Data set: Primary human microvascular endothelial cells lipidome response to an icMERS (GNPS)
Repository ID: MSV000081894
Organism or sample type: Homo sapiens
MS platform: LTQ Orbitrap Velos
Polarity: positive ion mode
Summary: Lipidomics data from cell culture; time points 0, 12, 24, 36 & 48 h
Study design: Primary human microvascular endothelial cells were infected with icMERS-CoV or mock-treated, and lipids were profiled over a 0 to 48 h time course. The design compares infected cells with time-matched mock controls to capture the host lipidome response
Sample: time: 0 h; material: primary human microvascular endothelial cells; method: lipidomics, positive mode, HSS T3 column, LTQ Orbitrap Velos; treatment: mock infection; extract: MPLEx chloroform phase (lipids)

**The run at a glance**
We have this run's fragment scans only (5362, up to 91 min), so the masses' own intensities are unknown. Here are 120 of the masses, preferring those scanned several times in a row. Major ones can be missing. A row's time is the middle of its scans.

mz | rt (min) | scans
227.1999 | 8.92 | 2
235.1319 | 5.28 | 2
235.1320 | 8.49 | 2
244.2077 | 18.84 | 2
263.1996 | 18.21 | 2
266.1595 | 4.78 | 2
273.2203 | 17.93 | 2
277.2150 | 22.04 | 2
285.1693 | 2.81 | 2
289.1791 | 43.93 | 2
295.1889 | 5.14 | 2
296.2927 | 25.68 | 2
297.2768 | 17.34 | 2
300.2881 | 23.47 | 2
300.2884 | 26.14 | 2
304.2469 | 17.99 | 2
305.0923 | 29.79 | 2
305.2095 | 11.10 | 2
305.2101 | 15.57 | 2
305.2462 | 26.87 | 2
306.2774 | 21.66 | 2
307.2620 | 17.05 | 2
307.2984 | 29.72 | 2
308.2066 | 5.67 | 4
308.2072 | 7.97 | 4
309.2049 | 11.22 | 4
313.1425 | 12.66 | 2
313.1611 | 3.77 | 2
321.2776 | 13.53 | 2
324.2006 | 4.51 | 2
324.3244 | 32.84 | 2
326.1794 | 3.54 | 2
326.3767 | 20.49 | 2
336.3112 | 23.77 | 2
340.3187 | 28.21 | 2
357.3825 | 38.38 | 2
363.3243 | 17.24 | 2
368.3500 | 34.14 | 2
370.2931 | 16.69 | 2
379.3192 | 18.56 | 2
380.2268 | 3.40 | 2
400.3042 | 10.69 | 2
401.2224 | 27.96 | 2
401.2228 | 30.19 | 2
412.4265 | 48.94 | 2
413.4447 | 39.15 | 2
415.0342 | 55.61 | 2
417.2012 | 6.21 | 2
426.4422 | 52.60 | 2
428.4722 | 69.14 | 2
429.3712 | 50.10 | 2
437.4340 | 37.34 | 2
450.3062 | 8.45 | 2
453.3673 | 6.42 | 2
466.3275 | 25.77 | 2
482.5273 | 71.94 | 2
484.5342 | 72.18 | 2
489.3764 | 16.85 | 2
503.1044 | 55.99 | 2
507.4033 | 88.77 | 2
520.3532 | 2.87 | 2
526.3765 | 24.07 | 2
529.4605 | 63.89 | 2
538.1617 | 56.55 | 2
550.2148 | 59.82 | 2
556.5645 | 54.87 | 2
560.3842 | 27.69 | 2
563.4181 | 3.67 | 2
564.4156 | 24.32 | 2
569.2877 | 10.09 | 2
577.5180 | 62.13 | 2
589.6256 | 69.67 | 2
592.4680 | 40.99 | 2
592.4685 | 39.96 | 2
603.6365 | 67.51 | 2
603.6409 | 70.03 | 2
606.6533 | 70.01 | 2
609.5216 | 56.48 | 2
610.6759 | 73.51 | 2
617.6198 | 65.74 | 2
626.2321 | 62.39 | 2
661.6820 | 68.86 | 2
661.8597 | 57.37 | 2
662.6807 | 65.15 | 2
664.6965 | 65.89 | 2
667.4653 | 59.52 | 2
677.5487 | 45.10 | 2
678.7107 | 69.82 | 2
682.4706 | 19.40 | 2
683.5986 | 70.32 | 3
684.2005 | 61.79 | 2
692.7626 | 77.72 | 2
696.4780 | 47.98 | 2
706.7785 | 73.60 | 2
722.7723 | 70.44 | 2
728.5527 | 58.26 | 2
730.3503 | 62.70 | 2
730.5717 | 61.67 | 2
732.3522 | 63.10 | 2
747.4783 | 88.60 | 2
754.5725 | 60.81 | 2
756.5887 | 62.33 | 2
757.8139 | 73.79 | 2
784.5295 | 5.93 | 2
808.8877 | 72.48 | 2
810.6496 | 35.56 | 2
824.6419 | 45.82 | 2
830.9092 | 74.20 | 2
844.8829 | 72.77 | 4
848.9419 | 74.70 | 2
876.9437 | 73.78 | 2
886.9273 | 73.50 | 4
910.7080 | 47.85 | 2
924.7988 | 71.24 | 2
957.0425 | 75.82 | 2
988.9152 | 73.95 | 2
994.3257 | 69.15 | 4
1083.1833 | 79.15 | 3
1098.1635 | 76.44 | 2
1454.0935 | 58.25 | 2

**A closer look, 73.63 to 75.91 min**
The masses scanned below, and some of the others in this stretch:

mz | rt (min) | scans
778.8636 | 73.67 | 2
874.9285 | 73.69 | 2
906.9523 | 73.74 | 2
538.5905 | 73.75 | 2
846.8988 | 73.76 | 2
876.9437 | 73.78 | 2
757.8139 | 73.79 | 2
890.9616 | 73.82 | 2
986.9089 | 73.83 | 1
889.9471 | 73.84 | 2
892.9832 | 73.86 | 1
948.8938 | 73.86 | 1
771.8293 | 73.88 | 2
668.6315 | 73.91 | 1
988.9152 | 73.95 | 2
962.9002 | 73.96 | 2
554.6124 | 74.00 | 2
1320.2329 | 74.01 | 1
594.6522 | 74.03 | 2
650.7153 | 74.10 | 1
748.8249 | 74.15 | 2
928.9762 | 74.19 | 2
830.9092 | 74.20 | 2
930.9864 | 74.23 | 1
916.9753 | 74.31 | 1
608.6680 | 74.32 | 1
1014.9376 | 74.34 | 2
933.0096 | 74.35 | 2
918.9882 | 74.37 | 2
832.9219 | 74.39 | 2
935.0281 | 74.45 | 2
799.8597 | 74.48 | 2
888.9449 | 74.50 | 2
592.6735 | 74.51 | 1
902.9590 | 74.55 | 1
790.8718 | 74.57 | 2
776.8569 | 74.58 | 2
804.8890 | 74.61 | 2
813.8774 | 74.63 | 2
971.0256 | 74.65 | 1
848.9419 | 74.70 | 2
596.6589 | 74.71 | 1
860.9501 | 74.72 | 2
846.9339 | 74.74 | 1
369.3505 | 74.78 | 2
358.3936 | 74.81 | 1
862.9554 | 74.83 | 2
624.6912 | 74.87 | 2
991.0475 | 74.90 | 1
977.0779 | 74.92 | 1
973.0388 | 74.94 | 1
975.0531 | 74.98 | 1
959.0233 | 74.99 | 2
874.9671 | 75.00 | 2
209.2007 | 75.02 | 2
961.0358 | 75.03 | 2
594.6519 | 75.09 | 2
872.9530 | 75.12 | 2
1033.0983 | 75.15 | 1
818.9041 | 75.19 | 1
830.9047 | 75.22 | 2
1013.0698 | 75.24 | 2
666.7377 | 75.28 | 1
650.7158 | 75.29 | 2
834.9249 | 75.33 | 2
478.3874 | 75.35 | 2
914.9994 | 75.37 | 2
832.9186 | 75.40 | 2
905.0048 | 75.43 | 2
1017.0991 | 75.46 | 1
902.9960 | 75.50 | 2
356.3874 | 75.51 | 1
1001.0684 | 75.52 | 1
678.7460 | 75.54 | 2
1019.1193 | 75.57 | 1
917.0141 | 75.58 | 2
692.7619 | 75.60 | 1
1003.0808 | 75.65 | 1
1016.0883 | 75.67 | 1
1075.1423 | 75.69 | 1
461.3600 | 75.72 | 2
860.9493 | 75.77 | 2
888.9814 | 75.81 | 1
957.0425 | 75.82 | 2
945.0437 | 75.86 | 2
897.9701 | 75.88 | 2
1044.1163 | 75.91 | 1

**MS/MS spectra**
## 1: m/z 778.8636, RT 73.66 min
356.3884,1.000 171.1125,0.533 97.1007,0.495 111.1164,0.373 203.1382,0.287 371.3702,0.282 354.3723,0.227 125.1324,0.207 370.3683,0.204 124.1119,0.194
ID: By mass alone: 125.1324 C9H17+, 124.1119 C8H14N+, 111.1164 C8H15+, 97.1007 C7H13+. No formula scored well. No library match.

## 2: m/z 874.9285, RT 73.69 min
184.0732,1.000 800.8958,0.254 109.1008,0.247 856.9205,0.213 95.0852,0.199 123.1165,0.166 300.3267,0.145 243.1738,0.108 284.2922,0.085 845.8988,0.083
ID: Precursor loses H2O to 856.9205. By mass alone: 123.1165 C9H15+, 109.1008 C8H13+, 95.0852 C7H11+. No formula scored well. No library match.

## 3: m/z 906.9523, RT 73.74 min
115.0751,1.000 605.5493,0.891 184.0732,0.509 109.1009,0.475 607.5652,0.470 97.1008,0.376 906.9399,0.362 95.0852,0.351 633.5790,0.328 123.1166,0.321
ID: By mass alone: 123.1166 C9H15+, 109.1009 C8H13+, 97.1008 C7H13+, 95.0852 C7H11+. No formula scored well. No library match.

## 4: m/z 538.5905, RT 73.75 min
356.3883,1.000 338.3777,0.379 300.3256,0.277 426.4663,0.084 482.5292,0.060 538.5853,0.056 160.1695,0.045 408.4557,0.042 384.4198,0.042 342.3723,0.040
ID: The ion is C36H76NO+. Confidence 0.96.
Peaks:
  160.1695 = C9H22NO+
  300.3256 = C19H42NO+
  338.3777 = C23H48N+
  342.3723 = C22H48NO+
  356.3883 = C23H50NO+
  384.4198 = C25H54NO+
  408.4557 = C28H58N+
  426.4663 = C28H60NO+
  482.5292 = C32H68NO+ (C4H8 lost)
  538.5853 = precursor

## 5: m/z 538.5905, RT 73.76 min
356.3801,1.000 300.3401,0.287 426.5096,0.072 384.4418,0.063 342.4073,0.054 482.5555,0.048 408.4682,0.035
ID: The ion is C36H76NO+. A better scan would help confirm this. Some main peaks are unassigned, so the spectrum may be mixed.

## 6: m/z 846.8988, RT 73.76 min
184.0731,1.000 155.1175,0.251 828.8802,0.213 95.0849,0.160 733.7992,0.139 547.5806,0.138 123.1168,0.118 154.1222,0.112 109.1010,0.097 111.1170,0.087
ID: By mass alone: 123.1168 C9H15+, 111.1170 C8H15+, 109.1010 C8H13+, 95.0849 C7H11+. No formula scored well. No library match.

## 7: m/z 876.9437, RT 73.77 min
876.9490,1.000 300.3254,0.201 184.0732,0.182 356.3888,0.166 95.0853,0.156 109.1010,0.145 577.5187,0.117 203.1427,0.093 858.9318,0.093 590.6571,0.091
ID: Precursor loses H2O to 858.9318. By mass alone: 109.1010 C8H13+, 95.0853 C7H11+. No formula scored well. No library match.

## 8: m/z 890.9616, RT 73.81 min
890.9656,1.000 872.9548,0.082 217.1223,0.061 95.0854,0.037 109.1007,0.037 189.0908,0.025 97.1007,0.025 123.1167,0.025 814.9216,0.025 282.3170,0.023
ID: Best ion formula, uncertain: C60H124NO2+. A better scan would help confirm this.

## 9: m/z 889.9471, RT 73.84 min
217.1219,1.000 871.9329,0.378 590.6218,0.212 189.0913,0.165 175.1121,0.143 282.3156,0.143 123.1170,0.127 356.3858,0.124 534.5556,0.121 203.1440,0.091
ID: By mass alone: 123.1170 C9H15+. No formula scored well. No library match.

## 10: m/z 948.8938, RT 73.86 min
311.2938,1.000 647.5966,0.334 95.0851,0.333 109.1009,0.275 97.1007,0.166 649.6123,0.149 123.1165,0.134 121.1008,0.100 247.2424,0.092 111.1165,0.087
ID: Likely formula C60H114O6 ([M+NH4]+, ion C60H118NO6+). Confidence 0.94. Class: Glycerolipids.
Peaks:
  95.0851 = C7H11+
  97.1007 = C7H13+
  109.1009 = C8H13+
  111.1165 = C8H15+
  121.1008 = C9H13+
  123.1165 = C9H15+
  247.2424 = C18H31+
  311.2938 = C20H39O2+
  647.5966 = C42H79O4+
  649.6123 = C42H81O4+

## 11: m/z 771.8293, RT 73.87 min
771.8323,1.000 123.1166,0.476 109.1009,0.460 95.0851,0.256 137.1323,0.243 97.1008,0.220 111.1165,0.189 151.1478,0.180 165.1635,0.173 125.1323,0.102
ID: By mass alone: 165.1635 C12H21+, 151.1478 C11H19+, 137.1323 C10H17+, 125.1323 C9H17+, 123.1166 C9H15+, 111.1165 C8H15+, 109.1009 C8H13+, 97.1008 C7H13+, 95.0851 C7H11+. No formula scored well. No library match.

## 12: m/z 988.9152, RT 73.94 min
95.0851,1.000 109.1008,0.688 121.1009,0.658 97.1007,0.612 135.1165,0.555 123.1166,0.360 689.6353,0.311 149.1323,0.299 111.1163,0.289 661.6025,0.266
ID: Best ion formula, uncertain: C63H120NO6+. The selected precursor is its M+2 isotope peak. Confidence 0.76.

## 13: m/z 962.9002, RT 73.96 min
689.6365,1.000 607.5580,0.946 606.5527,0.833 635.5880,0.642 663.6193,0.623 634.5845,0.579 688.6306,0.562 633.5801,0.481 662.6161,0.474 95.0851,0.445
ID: The ion is C61H118NO6+. The selected precursor is its M+2 isotope peak.

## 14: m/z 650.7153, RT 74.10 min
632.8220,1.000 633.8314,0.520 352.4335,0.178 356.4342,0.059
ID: Reads as inorganic or metal-containing ion. Confidence 0.65.

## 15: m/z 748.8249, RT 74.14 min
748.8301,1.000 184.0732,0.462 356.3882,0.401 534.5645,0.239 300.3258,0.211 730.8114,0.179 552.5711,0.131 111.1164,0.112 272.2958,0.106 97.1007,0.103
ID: By mass alone: 111.1164 C8H15+, 97.1007 C7H13+. No formula scored well. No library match.

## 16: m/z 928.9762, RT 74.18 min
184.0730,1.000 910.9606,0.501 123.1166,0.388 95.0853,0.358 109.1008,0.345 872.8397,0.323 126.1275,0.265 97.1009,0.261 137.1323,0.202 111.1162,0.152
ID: By mass alone: 137.1323 C10H17+, 126.1275 C8H16N+, 123.1166 C9H15+, 111.1162 C8H15+, 109.1008 C8H13+, 97.1009 C7H13+, 95.0853 C7H11+. No formula scored well. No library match.

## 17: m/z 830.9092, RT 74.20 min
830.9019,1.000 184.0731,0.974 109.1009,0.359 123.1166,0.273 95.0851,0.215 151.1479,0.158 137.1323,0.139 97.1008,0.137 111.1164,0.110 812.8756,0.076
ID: By mass alone: 151.1479 C11H19+, 137.1323 C10H17+, 123.1166 C9H15+, 111.1164 C8H15+, 109.1009 C8H13+, 97.1008 C7H13+, 95.0851 C7H11+. No formula scored well. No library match.

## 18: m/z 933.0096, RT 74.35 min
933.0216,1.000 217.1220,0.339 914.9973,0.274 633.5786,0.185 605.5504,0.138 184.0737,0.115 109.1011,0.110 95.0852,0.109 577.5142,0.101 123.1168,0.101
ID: Precursor loses H2O to 914.9973. By mass alone: 123.1168 C9H15+, 109.1011 C8H13+, 95.0852 C7H11+. No formula scored well. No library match.

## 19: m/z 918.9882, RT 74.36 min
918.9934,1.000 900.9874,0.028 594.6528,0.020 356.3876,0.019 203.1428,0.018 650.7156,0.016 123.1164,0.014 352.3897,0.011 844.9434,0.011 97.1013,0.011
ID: By mass alone: 123.1164 C9H15+, 97.1013 C7H13+. No formula scored well. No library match.

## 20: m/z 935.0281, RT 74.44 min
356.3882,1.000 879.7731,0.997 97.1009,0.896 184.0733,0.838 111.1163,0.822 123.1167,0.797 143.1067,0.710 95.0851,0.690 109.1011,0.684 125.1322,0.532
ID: By mass alone: 143.1067 C8H15O2+, 125.1322 C9H17+, 123.1167 C9H15+, 111.1163 C8H15+, 109.1011 C8H13+, 97.1009 C7H13+, 95.0851 C7H11+. No formula scored well. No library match.

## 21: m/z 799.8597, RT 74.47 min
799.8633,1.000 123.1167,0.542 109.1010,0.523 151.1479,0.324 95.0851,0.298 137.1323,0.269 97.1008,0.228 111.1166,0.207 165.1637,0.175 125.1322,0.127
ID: By mass alone: 165.1637 C12H21+, 151.1479 C11H19+, 137.1323 C10H17+, 125.1322 C9H17+, 123.1167 C9H15+, 111.1166 C8H15+, 109.1010 C8H13+, 97.1008 C7H13+, 95.0851 C7H11+. No formula scored well. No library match.

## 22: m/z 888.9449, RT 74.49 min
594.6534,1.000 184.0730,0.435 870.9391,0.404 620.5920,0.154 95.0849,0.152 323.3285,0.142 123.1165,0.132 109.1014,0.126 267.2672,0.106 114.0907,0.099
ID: By mass alone: 123.1165 C9H15+, 109.1014 C8H13+, 95.0849 C7H11+. No formula scored well. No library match.

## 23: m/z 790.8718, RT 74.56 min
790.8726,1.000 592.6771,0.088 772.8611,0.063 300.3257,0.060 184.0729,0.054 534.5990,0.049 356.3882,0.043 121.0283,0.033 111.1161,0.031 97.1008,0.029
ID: Precursor loses H2O to 772.8611. By mass alone: 111.1161 C8H15+, 97.1008 C7H13+. No formula scored well. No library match.

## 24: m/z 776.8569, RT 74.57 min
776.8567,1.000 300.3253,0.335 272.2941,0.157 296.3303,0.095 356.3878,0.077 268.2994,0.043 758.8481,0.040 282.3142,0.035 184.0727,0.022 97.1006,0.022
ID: Precursor loses H2O to 758.8481. By mass alone: 97.1006 C7H13+. No formula scored well. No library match.

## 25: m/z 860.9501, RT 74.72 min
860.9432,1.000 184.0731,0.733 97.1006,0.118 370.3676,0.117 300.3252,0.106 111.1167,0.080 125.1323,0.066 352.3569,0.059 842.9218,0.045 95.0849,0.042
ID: By mass alone: 125.1323 C9H17+, 111.1167 C8H15+, 97.1006 C7H13+, 95.0849 C7H11+. No formula scored well. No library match.

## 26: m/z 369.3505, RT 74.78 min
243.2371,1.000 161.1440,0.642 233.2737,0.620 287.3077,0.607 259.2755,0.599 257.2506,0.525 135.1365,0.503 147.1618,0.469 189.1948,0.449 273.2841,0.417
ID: The ion is C27H45+. A better scan would help confirm this. Some main peaks are unassigned, so the spectrum may be mixed.

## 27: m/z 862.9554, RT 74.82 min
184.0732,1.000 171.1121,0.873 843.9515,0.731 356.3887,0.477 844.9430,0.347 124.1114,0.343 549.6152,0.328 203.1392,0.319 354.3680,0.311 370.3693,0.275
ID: Precursor loses H2O to 844.9430. By mass alone: 124.1114 C8H14N+. No formula scored well. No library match.

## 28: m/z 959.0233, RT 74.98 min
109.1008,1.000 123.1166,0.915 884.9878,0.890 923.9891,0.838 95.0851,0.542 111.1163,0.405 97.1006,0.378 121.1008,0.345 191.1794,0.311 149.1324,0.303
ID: Precursor loses H2O + NH3 to 923.9891. By mass alone: 149.1324 C11H17+, 123.1166 C9H15+, 121.1008 C9H13+, 111.1163 C8H15+, 109.1008 C8H13+, 97.1006 C7H13+, 95.0851 C7H11+. No formula scored well. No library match.

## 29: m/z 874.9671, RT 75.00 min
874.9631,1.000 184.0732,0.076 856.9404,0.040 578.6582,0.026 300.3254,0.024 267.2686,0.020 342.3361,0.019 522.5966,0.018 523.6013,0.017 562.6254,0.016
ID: No formula scored well. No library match.

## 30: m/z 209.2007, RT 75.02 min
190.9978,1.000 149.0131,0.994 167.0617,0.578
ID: The ion is C13H25N2+. A better scan would help confirm this. Some main peaks are unassigned, so the spectrum may be mixed.

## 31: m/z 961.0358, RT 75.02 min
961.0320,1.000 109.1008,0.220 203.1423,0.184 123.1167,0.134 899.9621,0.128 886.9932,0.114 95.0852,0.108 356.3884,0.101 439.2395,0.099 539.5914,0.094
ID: By mass alone: 123.1167 C9H15+, 109.1008 C8H13+, 95.0852 C7H11+. No formula scored well. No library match.

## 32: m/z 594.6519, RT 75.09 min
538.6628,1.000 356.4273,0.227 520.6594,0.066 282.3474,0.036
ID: Reads as inorganic or metal-containing ion. Confidence 0.80.

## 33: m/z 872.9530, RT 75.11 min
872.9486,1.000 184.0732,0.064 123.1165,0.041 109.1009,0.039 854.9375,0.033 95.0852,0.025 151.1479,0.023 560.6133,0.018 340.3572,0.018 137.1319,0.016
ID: By mass alone: 151.1479 C11H19+, 137.1319 C10H17+, 123.1165 C9H15+, 109.1009 C8H13+, 95.0852 C7H11+. No formula scored well. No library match.

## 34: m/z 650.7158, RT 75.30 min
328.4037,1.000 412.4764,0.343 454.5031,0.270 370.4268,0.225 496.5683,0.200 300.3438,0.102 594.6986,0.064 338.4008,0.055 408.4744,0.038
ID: Best ion formula, uncertain: C44H92NO+. A better scan would help confirm this. Some main peaks are unassigned, so the spectrum may be mixed.

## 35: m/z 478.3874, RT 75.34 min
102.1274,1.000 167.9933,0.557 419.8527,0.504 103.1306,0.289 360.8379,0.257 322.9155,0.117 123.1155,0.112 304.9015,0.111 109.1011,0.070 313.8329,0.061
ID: Best ion formula, uncertain: C29H52NO4+. A better scan would help confirm this.

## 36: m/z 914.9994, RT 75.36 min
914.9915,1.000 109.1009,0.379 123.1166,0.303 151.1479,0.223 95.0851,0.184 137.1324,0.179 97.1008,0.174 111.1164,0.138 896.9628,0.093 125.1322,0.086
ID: By mass alone: 151.1479 C11H19+, 137.1324 C10H17+, 125.1322 C9H17+, 123.1166 C9H15+, 111.1164 C8H15+, 109.1009 C8H13+, 97.1008 C7H13+, 95.0851 C7H11+. No formula scored well. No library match.

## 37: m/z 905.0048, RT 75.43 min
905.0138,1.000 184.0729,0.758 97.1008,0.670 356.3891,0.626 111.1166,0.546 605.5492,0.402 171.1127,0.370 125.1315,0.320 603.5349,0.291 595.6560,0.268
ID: By mass alone: 125.1315 C9H17+, 111.1166 C8H15+, 97.1008 C7H13+. No formula scored well. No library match.

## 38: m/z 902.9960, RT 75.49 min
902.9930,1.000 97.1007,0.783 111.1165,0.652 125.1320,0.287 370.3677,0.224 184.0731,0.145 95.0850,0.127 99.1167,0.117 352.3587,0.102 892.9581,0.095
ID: By mass alone: 125.1320 C9H17+, 111.1165 C8H15+, 99.1167 C7H15+, 97.1007 C7H13+, 95.0850 C7H11+. No formula scored well. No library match.

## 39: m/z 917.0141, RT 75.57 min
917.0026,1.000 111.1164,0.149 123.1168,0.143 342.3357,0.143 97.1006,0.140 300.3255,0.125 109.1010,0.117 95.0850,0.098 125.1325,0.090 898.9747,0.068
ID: By mass alone: 125.1325 C9H17+, 123.1168 C9H15+, 111.1164 C8H15+, 109.1010 C8H13+, 97.1006 C7H13+, 95.0850 C7H11+. No formula scored well. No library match.

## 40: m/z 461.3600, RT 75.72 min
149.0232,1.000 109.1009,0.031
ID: Likely formula C29H48O4 ([M+H]+, ion C29H49O4+). Confidence 0.97. Class: Benzene and substituted derivatives.
Peaks:
  149.0232 = C8H5O3+
Candidates for C29H48O4 [M+H]+, with the chance of each:
  1-O-decyl 2-O-undecyl benzene-1,2-dicarboxylate, CCCCCCCCCCCOC(=O)c1ccccc1C(=O)OCCCCCCCCCC: 0.25
  CCCCCCCCCCCCCCOC(=O)c1ccccc1C(=O)OC(C(C)C)C(C)C: 0.04
  2-O-heptan-2-yl 1-O-tetradecyl benzene-1,2-dicarboxylate, CCCCCCCCCCCCCCOC(=O)c1ccccc1C(=O)OC(C)CCCCC: 0.03
  1-O-decyl 2-O-(9-methyldecyl) benzene-1,2-dicarboxylate, CCCCCCCCCCOC(=O)c1ccccc1C(=O)OCCCCCCCCC(C)C: 0.03
  none of these: 0.65

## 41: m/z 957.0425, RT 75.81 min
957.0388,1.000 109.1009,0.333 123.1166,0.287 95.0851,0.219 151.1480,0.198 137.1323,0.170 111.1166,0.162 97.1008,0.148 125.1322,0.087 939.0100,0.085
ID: By mass alone: 151.1480 C11H19+, 137.1323 C10H17+, 125.1322 C9H17+, 123.1166 C9H15+, 111.1166 C8H15+, 109.1009 C8H13+, 97.1008 C7H13+, 95.0851 C7H11+. No formula scored well. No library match.

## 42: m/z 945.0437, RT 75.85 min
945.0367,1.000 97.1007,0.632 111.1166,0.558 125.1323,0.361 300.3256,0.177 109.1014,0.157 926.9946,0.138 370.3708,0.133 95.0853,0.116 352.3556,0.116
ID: By mass alone: 125.1323 C9H17+, 111.1166 C8H15+, 109.1014 C8H13+, 97.1007 C7H13+, 95.0853 C7H11+. No formula scored well. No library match.

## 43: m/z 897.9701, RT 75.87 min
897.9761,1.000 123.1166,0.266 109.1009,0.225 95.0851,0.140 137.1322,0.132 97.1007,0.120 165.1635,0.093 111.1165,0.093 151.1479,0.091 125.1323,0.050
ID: By mass alone: 165.1635 C12H21+, 151.1479 C11H19+, 137.1322 C10H17+, 125.1323 C9H17+, 123.1166 C9H15+, 111.1165 C8H15+, 109.1009 C8H13+, 97.1007 C7H13+, 95.0851 C7H11+. No formula scored well. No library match.

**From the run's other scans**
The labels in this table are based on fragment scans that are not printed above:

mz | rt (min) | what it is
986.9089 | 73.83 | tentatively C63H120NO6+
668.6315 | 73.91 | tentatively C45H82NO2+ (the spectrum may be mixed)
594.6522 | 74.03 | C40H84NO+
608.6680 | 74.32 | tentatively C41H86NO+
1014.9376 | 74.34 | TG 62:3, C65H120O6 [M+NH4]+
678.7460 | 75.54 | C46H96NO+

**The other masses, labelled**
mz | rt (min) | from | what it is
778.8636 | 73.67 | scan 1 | no label
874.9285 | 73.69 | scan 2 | no label
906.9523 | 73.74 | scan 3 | no label
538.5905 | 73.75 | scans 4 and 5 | C36H76NO+
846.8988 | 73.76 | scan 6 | no label
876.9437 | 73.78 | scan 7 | no label
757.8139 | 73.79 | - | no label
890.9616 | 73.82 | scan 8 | tentatively C60H124NO2+
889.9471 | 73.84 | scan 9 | no label
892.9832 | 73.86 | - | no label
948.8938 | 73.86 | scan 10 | probably C60H114O6 [M+NH4]+
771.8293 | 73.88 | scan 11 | no label
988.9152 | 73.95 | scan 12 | perhaps an isotope peak of C63H120NO6+
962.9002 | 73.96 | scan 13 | perhaps an isotope peak of C61H118NO6+
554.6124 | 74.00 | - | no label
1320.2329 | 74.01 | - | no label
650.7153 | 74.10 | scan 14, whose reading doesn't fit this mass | no label
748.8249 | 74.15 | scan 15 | no label
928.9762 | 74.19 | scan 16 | no label
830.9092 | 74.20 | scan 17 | no label
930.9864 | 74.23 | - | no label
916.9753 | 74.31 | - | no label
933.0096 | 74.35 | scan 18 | no label
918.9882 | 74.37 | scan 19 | no label
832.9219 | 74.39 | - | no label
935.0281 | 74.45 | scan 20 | no label
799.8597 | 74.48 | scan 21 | no label
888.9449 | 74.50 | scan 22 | no label
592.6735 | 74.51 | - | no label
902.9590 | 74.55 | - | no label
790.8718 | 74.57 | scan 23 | no label
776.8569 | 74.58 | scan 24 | no label
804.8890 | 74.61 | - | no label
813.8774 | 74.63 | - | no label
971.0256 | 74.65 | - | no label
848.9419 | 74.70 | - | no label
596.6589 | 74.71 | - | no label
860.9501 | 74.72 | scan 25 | no label
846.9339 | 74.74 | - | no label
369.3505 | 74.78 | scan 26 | probably C27H45+ (the spectrum may be mixed)
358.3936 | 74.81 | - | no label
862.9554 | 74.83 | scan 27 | no label
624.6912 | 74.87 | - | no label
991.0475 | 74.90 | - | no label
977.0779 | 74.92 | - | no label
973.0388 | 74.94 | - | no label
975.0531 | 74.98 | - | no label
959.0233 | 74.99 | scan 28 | no label
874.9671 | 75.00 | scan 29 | no label
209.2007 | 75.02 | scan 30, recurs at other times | probably C13H25N2+ (the spectrum may be mixed) (perhaps background, or a peak's tail)
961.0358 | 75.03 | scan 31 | no label
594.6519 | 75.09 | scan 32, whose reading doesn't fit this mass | no label
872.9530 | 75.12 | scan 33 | no label
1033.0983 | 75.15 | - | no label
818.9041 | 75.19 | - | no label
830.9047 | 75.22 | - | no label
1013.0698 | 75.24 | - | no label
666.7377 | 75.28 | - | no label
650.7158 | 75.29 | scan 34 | tentatively C44H92NO+ (the spectrum may be mixed)
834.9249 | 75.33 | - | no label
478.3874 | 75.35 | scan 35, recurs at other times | tentatively C29H52NO4+ (perhaps background, or a peak's tail)
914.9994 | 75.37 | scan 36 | no label
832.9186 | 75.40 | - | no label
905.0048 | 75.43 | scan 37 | no label
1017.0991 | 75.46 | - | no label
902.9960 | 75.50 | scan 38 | no label
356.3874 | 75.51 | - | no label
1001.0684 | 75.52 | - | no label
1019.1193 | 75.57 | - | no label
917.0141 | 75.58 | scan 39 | no label
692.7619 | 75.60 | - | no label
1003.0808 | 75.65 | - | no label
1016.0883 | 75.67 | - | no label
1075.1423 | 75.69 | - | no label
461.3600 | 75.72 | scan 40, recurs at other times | probably C29H48O4 [M+H]+ (perhaps background, or a peak's tail)
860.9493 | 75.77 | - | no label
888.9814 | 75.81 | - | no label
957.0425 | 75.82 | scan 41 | no label
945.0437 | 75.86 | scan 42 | no label
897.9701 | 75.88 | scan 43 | no label
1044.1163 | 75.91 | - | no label